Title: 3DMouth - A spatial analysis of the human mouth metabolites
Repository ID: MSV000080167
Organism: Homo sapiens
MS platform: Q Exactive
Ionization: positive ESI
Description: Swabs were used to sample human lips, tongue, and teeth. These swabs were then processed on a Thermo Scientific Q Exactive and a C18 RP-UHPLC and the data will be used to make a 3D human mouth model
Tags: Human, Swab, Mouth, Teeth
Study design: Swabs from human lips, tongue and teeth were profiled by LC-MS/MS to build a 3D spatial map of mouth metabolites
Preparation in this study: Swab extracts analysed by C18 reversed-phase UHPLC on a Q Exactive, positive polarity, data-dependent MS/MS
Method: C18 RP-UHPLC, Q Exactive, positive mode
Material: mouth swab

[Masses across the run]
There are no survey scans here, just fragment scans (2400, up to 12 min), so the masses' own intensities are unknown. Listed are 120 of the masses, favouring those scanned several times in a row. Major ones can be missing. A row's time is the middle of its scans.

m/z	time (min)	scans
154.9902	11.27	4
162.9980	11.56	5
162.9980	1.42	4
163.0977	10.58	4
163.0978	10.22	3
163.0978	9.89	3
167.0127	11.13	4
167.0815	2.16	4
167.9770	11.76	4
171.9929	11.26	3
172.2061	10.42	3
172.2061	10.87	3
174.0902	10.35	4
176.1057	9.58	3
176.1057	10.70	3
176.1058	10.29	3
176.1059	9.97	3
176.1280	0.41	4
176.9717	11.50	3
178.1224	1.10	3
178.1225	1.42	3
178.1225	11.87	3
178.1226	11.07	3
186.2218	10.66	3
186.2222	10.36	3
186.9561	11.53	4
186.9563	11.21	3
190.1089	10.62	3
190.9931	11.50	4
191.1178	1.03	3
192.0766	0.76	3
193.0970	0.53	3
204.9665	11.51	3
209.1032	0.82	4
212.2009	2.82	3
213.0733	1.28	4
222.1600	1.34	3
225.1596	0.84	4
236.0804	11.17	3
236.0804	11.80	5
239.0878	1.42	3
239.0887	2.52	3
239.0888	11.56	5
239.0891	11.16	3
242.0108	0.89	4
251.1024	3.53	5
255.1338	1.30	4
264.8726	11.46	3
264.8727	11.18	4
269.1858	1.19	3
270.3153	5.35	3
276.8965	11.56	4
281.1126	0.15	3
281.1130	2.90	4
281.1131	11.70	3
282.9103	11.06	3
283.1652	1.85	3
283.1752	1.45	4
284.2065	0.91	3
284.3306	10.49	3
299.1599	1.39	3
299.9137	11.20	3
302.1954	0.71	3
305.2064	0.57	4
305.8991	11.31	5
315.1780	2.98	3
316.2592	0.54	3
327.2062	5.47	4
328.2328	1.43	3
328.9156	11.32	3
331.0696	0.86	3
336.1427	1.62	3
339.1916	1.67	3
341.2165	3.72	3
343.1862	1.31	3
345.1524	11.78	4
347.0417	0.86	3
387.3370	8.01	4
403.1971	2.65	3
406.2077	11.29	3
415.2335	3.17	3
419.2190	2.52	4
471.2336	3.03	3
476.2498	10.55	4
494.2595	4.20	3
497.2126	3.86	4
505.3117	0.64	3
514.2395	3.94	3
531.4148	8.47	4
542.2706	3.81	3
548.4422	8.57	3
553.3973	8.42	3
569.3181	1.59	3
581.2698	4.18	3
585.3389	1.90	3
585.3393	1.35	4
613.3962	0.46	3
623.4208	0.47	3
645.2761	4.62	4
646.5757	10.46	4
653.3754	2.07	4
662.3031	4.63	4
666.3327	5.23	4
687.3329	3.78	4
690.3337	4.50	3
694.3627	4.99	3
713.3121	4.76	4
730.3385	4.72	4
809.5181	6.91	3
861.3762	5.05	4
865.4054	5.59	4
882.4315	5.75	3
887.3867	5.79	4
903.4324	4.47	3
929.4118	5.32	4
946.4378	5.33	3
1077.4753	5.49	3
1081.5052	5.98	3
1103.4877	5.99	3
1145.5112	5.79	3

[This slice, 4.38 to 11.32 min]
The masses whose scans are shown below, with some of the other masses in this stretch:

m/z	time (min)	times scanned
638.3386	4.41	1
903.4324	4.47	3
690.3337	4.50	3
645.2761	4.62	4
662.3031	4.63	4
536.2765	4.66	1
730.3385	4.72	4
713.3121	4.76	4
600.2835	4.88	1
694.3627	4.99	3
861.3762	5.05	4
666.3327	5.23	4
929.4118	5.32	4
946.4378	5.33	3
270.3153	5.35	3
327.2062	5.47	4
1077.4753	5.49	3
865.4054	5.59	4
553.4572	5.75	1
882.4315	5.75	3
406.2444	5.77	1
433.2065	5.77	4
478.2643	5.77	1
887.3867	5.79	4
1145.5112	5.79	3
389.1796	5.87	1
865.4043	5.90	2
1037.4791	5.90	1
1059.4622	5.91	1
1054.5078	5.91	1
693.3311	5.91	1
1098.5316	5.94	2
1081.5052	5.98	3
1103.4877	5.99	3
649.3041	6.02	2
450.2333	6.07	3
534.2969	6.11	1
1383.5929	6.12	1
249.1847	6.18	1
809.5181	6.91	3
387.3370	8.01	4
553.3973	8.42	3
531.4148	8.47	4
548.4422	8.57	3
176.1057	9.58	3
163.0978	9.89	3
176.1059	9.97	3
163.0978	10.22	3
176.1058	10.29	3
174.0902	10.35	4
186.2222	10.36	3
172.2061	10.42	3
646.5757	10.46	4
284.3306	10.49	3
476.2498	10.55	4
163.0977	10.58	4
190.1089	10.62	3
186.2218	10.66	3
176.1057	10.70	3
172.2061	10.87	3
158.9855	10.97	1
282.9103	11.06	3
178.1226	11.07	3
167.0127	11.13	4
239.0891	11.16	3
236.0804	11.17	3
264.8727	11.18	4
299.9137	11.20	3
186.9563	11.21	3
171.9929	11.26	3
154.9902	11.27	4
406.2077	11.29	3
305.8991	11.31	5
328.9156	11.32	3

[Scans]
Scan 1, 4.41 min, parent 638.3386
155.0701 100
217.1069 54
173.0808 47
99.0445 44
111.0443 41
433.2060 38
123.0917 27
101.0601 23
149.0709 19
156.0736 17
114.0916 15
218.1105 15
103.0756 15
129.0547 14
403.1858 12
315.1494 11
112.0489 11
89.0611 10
Small ions: 89.0611 C4H9O2+. No confident formula. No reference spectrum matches.

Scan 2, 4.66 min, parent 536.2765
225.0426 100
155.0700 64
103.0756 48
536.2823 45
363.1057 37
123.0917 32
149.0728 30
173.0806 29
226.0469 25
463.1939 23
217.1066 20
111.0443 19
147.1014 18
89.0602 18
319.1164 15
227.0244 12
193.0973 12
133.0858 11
Small ions: 89.0602 C4H9O2+. No confident formula. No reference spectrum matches.

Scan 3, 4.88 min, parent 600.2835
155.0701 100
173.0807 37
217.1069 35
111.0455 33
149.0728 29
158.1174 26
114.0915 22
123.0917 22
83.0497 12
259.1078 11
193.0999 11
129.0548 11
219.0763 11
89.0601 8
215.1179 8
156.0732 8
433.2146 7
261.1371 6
Small ions: 111.0455 C6H7O2+, 89.0601 C4H9O2+. No confident formula. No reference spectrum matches.

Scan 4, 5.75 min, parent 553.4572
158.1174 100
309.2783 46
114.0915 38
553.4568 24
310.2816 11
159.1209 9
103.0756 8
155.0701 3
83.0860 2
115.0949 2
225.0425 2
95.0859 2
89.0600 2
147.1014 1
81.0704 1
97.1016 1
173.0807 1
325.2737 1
Candidate ion formulas, none certain: C32H61N2O5+ 0.17. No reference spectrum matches.

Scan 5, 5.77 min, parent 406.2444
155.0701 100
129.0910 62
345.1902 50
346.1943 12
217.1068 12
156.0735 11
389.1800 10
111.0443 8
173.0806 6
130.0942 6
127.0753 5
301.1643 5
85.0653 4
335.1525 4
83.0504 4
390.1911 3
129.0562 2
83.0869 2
Candidate ion formulas, none certain: C19H36NO8+ 0.57. Top candidate: [M+NH4]+ of C19H32O8. Assuming C19H36NO8+: fragment formulas: 345.1902 C17H29O7+, 301.1643 C15H25O6+, 217.1068 C10H17O5+, 173.0806 C8H13O4+, 129.0910 C7H13O2+, 127.0753 C7H11O2+, 111.0443 C6H7O2+, 85.0653 C5H9O+. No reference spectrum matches.

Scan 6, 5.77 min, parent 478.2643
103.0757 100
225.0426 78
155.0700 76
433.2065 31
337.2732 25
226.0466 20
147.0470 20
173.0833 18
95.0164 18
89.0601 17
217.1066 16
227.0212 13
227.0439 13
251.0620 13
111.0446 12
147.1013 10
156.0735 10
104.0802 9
Neutral losses: C2H7N to 433.2065. Small ions: 89.0601 C4H9O2+. No confident formula. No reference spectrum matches.

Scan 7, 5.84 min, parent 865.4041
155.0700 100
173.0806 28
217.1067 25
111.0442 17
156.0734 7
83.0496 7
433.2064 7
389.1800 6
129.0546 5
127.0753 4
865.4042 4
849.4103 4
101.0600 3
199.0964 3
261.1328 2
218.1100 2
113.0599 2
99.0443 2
Likely formula C40H64O20 ([M+H]+, ion C40H65O20+). Confidence 0.81.
Candidates for C40H64O20 [M+H]+, with the chance of each:
  O=C1CCCCC(=O)OCCOCCOC(=O)CCCCC(=O)OCCOCCOC(=O)CCCCC(=O)OCCOCCOC(=O)CCCCC(=O)OCCOCCO1 (in silico), p=0.20
  something else, p=0.80
Annotated peaks:
  83.0496: C5H7O+
  111.0442: C6H7O2+
  127.0753: C7H11O2+
  129.0546: C6H9O3+
  173.0806: C8H13O4+
  217.1067: C10H17O5+
  389.1800: C18H29O9+
  865.4042: C40H65O20+ (precursor)

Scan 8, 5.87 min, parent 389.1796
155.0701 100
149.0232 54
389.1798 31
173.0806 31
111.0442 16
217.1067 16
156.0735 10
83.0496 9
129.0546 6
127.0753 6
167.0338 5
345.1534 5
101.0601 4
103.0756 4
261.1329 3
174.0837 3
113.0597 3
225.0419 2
Tentatively 1,4,7,14,17-pentaoxacyclotricosane-8,13,18,23-tetrone, O=C1CCCCC(=O)OCCOC(=O)CCCCC(=O)OCCOCCO1 (C18H28O9, [M+H]+). Confidence 0.65.
Candidates for C18H28O9 [M+H]+, with the chance of each:
  1,4,7,14,17-pentaoxacyclotricosane-8,13,18,23-tetrone, O=C1CCCCC(=O)OCCOC(=O)CCCCC(=O)OCCOCCO1, p=0.65
  something else, p=0.35
Annotated peaks:
  83.0496: C5H7O+
  111.0442: C6H7O2+
  127.0753: C7H11O2+
  129.0546: C6H9O3+
  149.0232: C8H5O3+
  167.0338: C8H7O4+
  173.0806: C8H13O4+
  217.1067: C10H17O5+ (loss of C8H12O4)
  345.1534: C16H25O8+ (loss of C2H4O)
  389.1798: C18H29O9+ (precursor)

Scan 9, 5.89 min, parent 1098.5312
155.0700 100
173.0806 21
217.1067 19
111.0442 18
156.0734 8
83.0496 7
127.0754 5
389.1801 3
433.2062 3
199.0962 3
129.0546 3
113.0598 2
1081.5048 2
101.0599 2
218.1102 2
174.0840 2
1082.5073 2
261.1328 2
Likely formula C50H80O25 ([M+NH4]+, ion C50H84NO25+). Confidence 0.75.
Annotated peaks:
  83.0496: C5H7O+
  111.0442: C6H7O2+
  127.0754: C7H11O2+
  173.0806: C8H13O4+
  217.1067: C10H17O5+

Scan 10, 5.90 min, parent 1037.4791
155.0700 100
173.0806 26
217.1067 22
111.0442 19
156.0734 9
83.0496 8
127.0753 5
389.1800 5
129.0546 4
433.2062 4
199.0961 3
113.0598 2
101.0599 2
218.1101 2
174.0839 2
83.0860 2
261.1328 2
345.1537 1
Tentative composition C48H77O24+. Confidence 0.85.
Annotated peaks:
  83.0496: C5H7O+
  111.0442: C6H7O2+
  127.0753: C7H11O2+
  129.0546: C6H9O3+
  173.0806: C8H13O4+
  217.1067: C10H17O5+
  389.1800: C18H29O9+

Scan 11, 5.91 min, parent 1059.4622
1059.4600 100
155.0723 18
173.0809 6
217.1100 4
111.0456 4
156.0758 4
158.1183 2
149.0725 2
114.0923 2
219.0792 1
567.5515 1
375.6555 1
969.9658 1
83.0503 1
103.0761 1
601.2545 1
Tentative composition C48H76NaO24+. Another ion of the same compound would help confirm this.

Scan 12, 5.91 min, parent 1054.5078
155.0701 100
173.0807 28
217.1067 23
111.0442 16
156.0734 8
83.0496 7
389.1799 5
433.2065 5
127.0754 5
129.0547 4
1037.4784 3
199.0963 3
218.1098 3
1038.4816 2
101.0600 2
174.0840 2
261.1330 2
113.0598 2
Tentative composition C48H80NO24+. Confidence 0.69.
Annotated peaks:
  83.0496: C5H7O+
  111.0442: C6H7O2+
  127.0754: C7H11O2+
  129.0547: C6H9O3+
  173.0807: C8H13O4+
  217.1067: C10H17O5+

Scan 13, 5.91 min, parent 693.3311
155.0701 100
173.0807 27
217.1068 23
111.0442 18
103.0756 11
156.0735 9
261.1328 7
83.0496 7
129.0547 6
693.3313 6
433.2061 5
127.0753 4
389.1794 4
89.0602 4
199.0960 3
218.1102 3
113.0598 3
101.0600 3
Likely formula C32H52O16 ([M+H]+, ion C32H53O16+). Confidence 0.77.
Annotated peaks:
  83.0496: C5H7O+
  103.0756: C5H11O2+
  111.0442: C6H7O2+
  127.0753: C7H11O2+
  129.0547: C6H9O3+
  173.0807: C8H13O4+
  217.1068: C10H17O5+
  261.1328: C12H21O6+
  433.2061: C20H33O10+
  693.3313: C32H53O16+ (precursor)

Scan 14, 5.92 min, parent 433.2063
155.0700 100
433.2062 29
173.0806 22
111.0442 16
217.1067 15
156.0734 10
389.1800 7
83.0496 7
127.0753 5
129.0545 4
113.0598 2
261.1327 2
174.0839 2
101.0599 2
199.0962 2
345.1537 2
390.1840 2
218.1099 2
Tentatively 1,4,7,14,17,20-hexaoxacyclohexacosane-8,13,21,26-tetrone, O=C1CCCCC(=O)OCCOCCOC(=O)CCCCC(=O)OCCOCCO1 (C20H32O10, [M+H]+). Confidence 0.67.
Candidates for C20H32O10 [M+H]+, with the chance of each:
  1,4,7,14,17,20-hexaoxacyclohexacosane-8,13,21,26-tetrone, O=C1CCCCC(=O)OCCOCCOC(=O)CCCCC(=O)OCCOCCO1, p=0.67
  something else, p=0.33
Annotated peaks:
  83.0496: C5H7O+
  111.0442: C6H7O2+
  127.0753: C7H11O2+
  173.0806: C8H13O4+
  217.1067: C10H17O5+
  389.1800: C18H29O9+ (loss of C2H4O)
  433.2062: C20H33O10+ (precursor)

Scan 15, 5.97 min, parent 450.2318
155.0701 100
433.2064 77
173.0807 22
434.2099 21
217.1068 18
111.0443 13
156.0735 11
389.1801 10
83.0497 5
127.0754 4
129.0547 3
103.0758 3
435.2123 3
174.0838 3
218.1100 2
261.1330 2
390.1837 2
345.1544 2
[M+NH4]+ of C20H32O10, probably 1,4,7,14,17,20-hexaoxacyclohexacosane-8,13,21,26-tetrone, O=C1CCCCC(=O)OCCOCCOC(=O)CCCCC(=O)OCCOCCO1. Confidence 0.74.
Candidates for C20H32O10 [M+NH4]+, with the chance of each:
  1,4,7,14,17,20-hexaoxacyclohexacosane-8,13,21,26-tetrone, O=C1CCCCC(=O)OCCOCCOC(=O)CCCCC(=O)OCCOCCO1, p=0.74
  something else, p=0.26
Annotated peaks:
  83.0497: C5H7O+
  111.0443: C6H7O2+
  173.0807: C8H13O4+
  217.1068: C10H17O5+
  389.1801: C18H29O9+ (loss of C2H7NO)
  433.2064: C20H33O10+ (loss of NH3)

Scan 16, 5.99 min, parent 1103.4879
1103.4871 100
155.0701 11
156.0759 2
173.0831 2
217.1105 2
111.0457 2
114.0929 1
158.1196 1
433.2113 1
Elutes with scan 9, and the two masses fit one molecule, C50H80O25, as [M+NH4]+ there and [M+Na]+ here. From this scan alone: Tentative composition C52H79O25+. This scan alone may not settle the call. Confidence 0.74.
Candidates for C52H78O25 [M+H]+, with the chance of each:
  COCC1OC(OC2C(COCc3ccccc3)OC(C)C(OC)C2OC)C(OC)C(OC)C1OC1OC(CO)C(OC2OC(CO)C(OC3OC4COC(c5ccccc5)OC4C(O)C3O)C(O)C2O)C(OC)C1OC, p=0.11
  something else, p=0.89
Annotated peaks:
  111.0457: C6H7O2+
  433.2113: C20H33O10+
  1103.4871: C52H79O25+ (precursor)

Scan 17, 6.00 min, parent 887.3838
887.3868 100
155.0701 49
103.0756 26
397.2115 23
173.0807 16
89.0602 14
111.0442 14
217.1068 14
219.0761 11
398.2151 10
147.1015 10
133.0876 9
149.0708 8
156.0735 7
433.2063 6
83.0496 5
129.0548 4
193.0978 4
Likely formula C40H64O20 ([M+Na]+, ion C40H64NaO20+). Another ion of the same compound would help confirm this. Confidence 0.81.
Annotated peaks:
  83.0496: C5H7O+
  89.0602: C4H9O2+
  103.0756: C5H11O2+
  111.0442: C6H7O2+
  129.0548: C6H9O3+
  133.0876: C6H13O3+
  147.1015: C7H15O3+
  173.0807: C8H13O4+
  397.2115: C17H33O10+
  887.3868: C40H64NaO20+ (precursor)

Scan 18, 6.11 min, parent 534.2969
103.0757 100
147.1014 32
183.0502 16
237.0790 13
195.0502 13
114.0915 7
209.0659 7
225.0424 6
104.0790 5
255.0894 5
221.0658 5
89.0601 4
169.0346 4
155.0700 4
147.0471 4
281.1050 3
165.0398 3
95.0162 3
Tentative composition C22H48NO11S+. This scan alone may not settle the call. Confidence 0.71.
Annotated peaks:
  89.0601: C4H9O2+
  103.0757: C5H11O2+
  147.1014: C7H15O3+
  169.0346: C4H9O7+
  183.0502: C5H11O7+
  195.0502: C6H11O7+
  209.0659: C7H13O7+
  225.0424: C7H13O6S+
  237.0790: C9H17O5S+

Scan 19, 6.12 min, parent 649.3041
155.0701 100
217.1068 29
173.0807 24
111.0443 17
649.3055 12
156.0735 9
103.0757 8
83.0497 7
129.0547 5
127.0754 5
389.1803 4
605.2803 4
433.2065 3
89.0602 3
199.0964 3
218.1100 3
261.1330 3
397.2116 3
Tentative composition C30H49O15+. Confidence 0.66.
Candidates for C30H48O15 [M+H]+, with the chance of each:
  O=C1CCCCC(=O)OCCOCCOC(=O)CCCCC(=O)OCCOCCOC(=O)CCCCC(=O)OCCOCCO1 (in silico), p=0.22
  something else, p=0.78
Annotated peaks:
  83.0497: C5H7O+
  103.0757: C5H11O2+
  111.0443: C6H7O2+
  127.0754: C7H11O2+
  129.0547: C6H9O3+
  173.0807: C8H13O4+
  217.1068: C10H17O5+
  649.3055: C30H49O15+ (precursor)

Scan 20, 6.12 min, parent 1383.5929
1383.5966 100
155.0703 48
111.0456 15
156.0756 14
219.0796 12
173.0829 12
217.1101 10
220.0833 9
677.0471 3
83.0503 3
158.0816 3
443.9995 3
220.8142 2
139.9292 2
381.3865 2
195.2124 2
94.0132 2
Small ions: 111.0456 C6H7O2+, 83.0503 C5H7O+. No confident formula. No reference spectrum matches.

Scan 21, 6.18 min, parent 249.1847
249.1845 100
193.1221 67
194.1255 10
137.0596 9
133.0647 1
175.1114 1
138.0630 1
[M+H]+ of C16H24O2, probably 3',5'-Bis(tert-butyl)-4'-hydroxyacetophenone, CC(=O)c1cc(C(C)(C)C)c(O)c(C(C)(C)C)c1. Confidence 0.86.
Candidates for C16H24O2 [M+H]+, with the chance of each:
  3',5'-Bis(tert-butyl)-4'-hydroxyacetophenone, CC(=O)c1cc(C(C)(C)C)c(O)c(C(C)(C)C)c1, p=0.86
  1-(3,5-dibutyl-4-hydroxyphenyl)ethanone, CCCCc1cc(C(C)=O)cc(CCCC)c1O, p=0.04
  something else, p=0.10
Annotated peaks:
  137.0596: C8H9O2+ (loss of C8H16)
  193.1221: C12H17O2+ from *c1cc(C(C)=O)cc(C(C)(C)C)c1O
  249.1845: C16H25O2+ (precursor)

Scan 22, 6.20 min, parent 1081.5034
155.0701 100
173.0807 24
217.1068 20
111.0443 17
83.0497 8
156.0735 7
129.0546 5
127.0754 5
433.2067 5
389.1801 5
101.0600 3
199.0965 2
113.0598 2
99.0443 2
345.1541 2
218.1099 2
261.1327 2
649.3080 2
This mass peaks at the same time as that of scan 9, and the two masses fit one molecule, C50H80O25, as [M+NH4]+ there and [M+H]+ here. That would make the ion C50H81O25+.
Annotated peaks:
  83.0497: C5H7O+
  111.0443: C6H7O2+
  127.0754: C7H11O2+
  129.0546: C6H9O3+
  173.0807: C8H13O4+
  217.1068: C10H17O5+
  389.1801: C18H29O9+
  433.2067: C20H33O10+

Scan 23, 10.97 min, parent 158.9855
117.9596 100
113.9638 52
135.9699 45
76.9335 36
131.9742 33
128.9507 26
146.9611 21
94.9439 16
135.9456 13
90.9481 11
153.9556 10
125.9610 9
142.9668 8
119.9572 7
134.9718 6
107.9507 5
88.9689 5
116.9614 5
Likely inorganic or metal-containing ion. Confidence 0.80.

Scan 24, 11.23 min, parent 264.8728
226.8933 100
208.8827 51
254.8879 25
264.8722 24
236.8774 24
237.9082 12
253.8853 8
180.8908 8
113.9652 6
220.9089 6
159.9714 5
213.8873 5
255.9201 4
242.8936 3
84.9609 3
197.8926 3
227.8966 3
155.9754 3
Likely inorganic or metal-containing ion. Confidence 0.80.

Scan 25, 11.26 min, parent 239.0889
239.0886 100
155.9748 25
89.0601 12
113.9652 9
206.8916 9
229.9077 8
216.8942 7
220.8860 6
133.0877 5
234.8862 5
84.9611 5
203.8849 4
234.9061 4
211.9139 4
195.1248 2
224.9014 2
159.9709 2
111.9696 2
The ion is C10H16NaO5+. Another ion of the same compound would help confirm this.

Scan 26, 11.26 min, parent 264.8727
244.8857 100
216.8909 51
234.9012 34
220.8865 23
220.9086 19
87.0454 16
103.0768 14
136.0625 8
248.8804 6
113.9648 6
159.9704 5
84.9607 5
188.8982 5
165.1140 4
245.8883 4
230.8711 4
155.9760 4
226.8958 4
Likely inorganic or metal-containing ion. Confidence 0.80.

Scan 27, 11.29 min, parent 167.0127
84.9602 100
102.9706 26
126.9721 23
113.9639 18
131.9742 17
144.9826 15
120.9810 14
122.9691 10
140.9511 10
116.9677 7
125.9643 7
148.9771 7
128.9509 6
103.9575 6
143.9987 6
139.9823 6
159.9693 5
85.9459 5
Likely inorganic or metal-containing ion. Confidence 0.80.

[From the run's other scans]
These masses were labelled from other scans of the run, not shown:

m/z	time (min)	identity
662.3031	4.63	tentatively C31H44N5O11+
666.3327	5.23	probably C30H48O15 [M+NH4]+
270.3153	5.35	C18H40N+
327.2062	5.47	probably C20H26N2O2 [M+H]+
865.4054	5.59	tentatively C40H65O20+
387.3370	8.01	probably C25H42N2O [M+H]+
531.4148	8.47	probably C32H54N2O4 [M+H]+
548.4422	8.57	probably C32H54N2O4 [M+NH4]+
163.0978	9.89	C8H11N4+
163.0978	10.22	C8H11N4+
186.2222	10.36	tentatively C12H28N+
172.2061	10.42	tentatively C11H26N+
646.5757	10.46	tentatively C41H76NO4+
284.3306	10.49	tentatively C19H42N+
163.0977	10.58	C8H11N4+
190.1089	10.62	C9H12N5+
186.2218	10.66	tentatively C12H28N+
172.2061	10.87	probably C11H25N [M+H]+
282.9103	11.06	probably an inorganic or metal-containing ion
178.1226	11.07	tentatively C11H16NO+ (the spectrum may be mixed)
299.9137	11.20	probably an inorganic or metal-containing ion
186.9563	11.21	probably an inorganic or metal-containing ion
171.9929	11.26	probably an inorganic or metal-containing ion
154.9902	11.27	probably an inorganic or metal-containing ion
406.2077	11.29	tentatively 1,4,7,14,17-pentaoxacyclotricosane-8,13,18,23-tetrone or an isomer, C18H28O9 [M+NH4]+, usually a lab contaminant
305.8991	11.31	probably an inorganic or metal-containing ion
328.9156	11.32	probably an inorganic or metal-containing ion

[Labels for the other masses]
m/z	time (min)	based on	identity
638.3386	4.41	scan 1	unknown
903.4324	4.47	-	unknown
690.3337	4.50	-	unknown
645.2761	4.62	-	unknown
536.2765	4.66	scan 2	unknown
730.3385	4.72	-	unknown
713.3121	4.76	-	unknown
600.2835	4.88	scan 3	unknown
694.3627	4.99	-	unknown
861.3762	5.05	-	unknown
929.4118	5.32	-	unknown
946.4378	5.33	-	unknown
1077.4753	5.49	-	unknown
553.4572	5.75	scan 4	unknown
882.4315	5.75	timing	probably [M+NH4]+ of the molecule that gives 887.3867 (C40H64O20)
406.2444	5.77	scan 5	unknown
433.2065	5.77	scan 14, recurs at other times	tentatively 1,4,7,14,17,20-hexaoxacyclohexacosane-8,13,21,26-tetrone, C20H32O10 [M+H]+, usually a lab contaminant (perhaps background, or a peak's tail)
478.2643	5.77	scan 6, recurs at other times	unknown (perhaps background, or a peak's tail)
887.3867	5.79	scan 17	probably C40H64O20 [M+Na]+
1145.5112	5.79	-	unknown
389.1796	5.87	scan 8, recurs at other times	tentatively 1,4,7,14,17-pentaoxacyclotricosane-8,13,18,23-tetrone, C18H28O9 [M+H]+, usually a lab contaminant (perhaps background, or a peak's tail)
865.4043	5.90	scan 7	probably C40H64O20 [M+H]+
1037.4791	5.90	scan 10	tentatively C48H77O24+
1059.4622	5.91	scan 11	tentatively C48H76NaO24+
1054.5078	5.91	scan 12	tentatively C48H80NO24+
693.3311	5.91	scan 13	probably C32H52O16 [M+H]+
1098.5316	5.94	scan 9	probably C50H80O25 [M+NH4]+
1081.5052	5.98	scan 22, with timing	probably [M+H]+ of the molecule that gives 1098.5316 (C50H80O25)
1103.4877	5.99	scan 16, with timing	tentatively C52H79O25+, though it may just be [M+Na]+ of the molecule that gives 1098.5316 (C50H80O25)
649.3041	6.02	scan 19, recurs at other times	tentatively C30H49O15+ (perhaps background, or a peak's tail)
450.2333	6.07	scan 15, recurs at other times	likely 1,4,7,14,17,20-hexaoxacyclohexacosane-8,13,21,26-tetrone, C20H32O10 [M+NH4]+, usually a lab contaminant (perhaps background, or a peak's tail)
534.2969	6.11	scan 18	tentatively C22H48NO11S+
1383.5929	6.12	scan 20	unknown
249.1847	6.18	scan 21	likely 3',5'-Bis(tert-butyl)-4'-hydroxyacetophenone, C16H24O2 [M+H]+, usually a lab contaminant
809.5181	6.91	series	probably a PEG-type polymer or detergent, in a series with steps of C2H4O
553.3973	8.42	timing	probably [M+Na]+ of the molecule that gives 531.4148 (C32H54N2O4)
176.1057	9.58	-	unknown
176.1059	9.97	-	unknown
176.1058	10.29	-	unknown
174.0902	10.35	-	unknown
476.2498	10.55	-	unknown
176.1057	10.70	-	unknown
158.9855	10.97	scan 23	probably an inorganic or metal-containing ion
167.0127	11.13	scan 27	probably an inorganic or metal-containing ion
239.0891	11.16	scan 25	probably C10H16NaO5+
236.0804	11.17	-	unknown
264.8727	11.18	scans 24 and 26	probably an inorganic or metal-containing ion

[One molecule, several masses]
- At 5.79 min, 2 masses probably come from one molecule, C40H64O20: 887.3867 [M+Na]+ and 882.4315 [M+NH4]+.
- At 5.94 min, 2 masses probably come from one molecule, C50H80O25: 1098.5316 [M+NH4]+ and 1081.5052 [M+H]+.
- At 8.47 min, 2 masses probably come from one molecule, C32H54N2O4: 531.4148 [M+H]+ and 553.3973 [M+Na]+.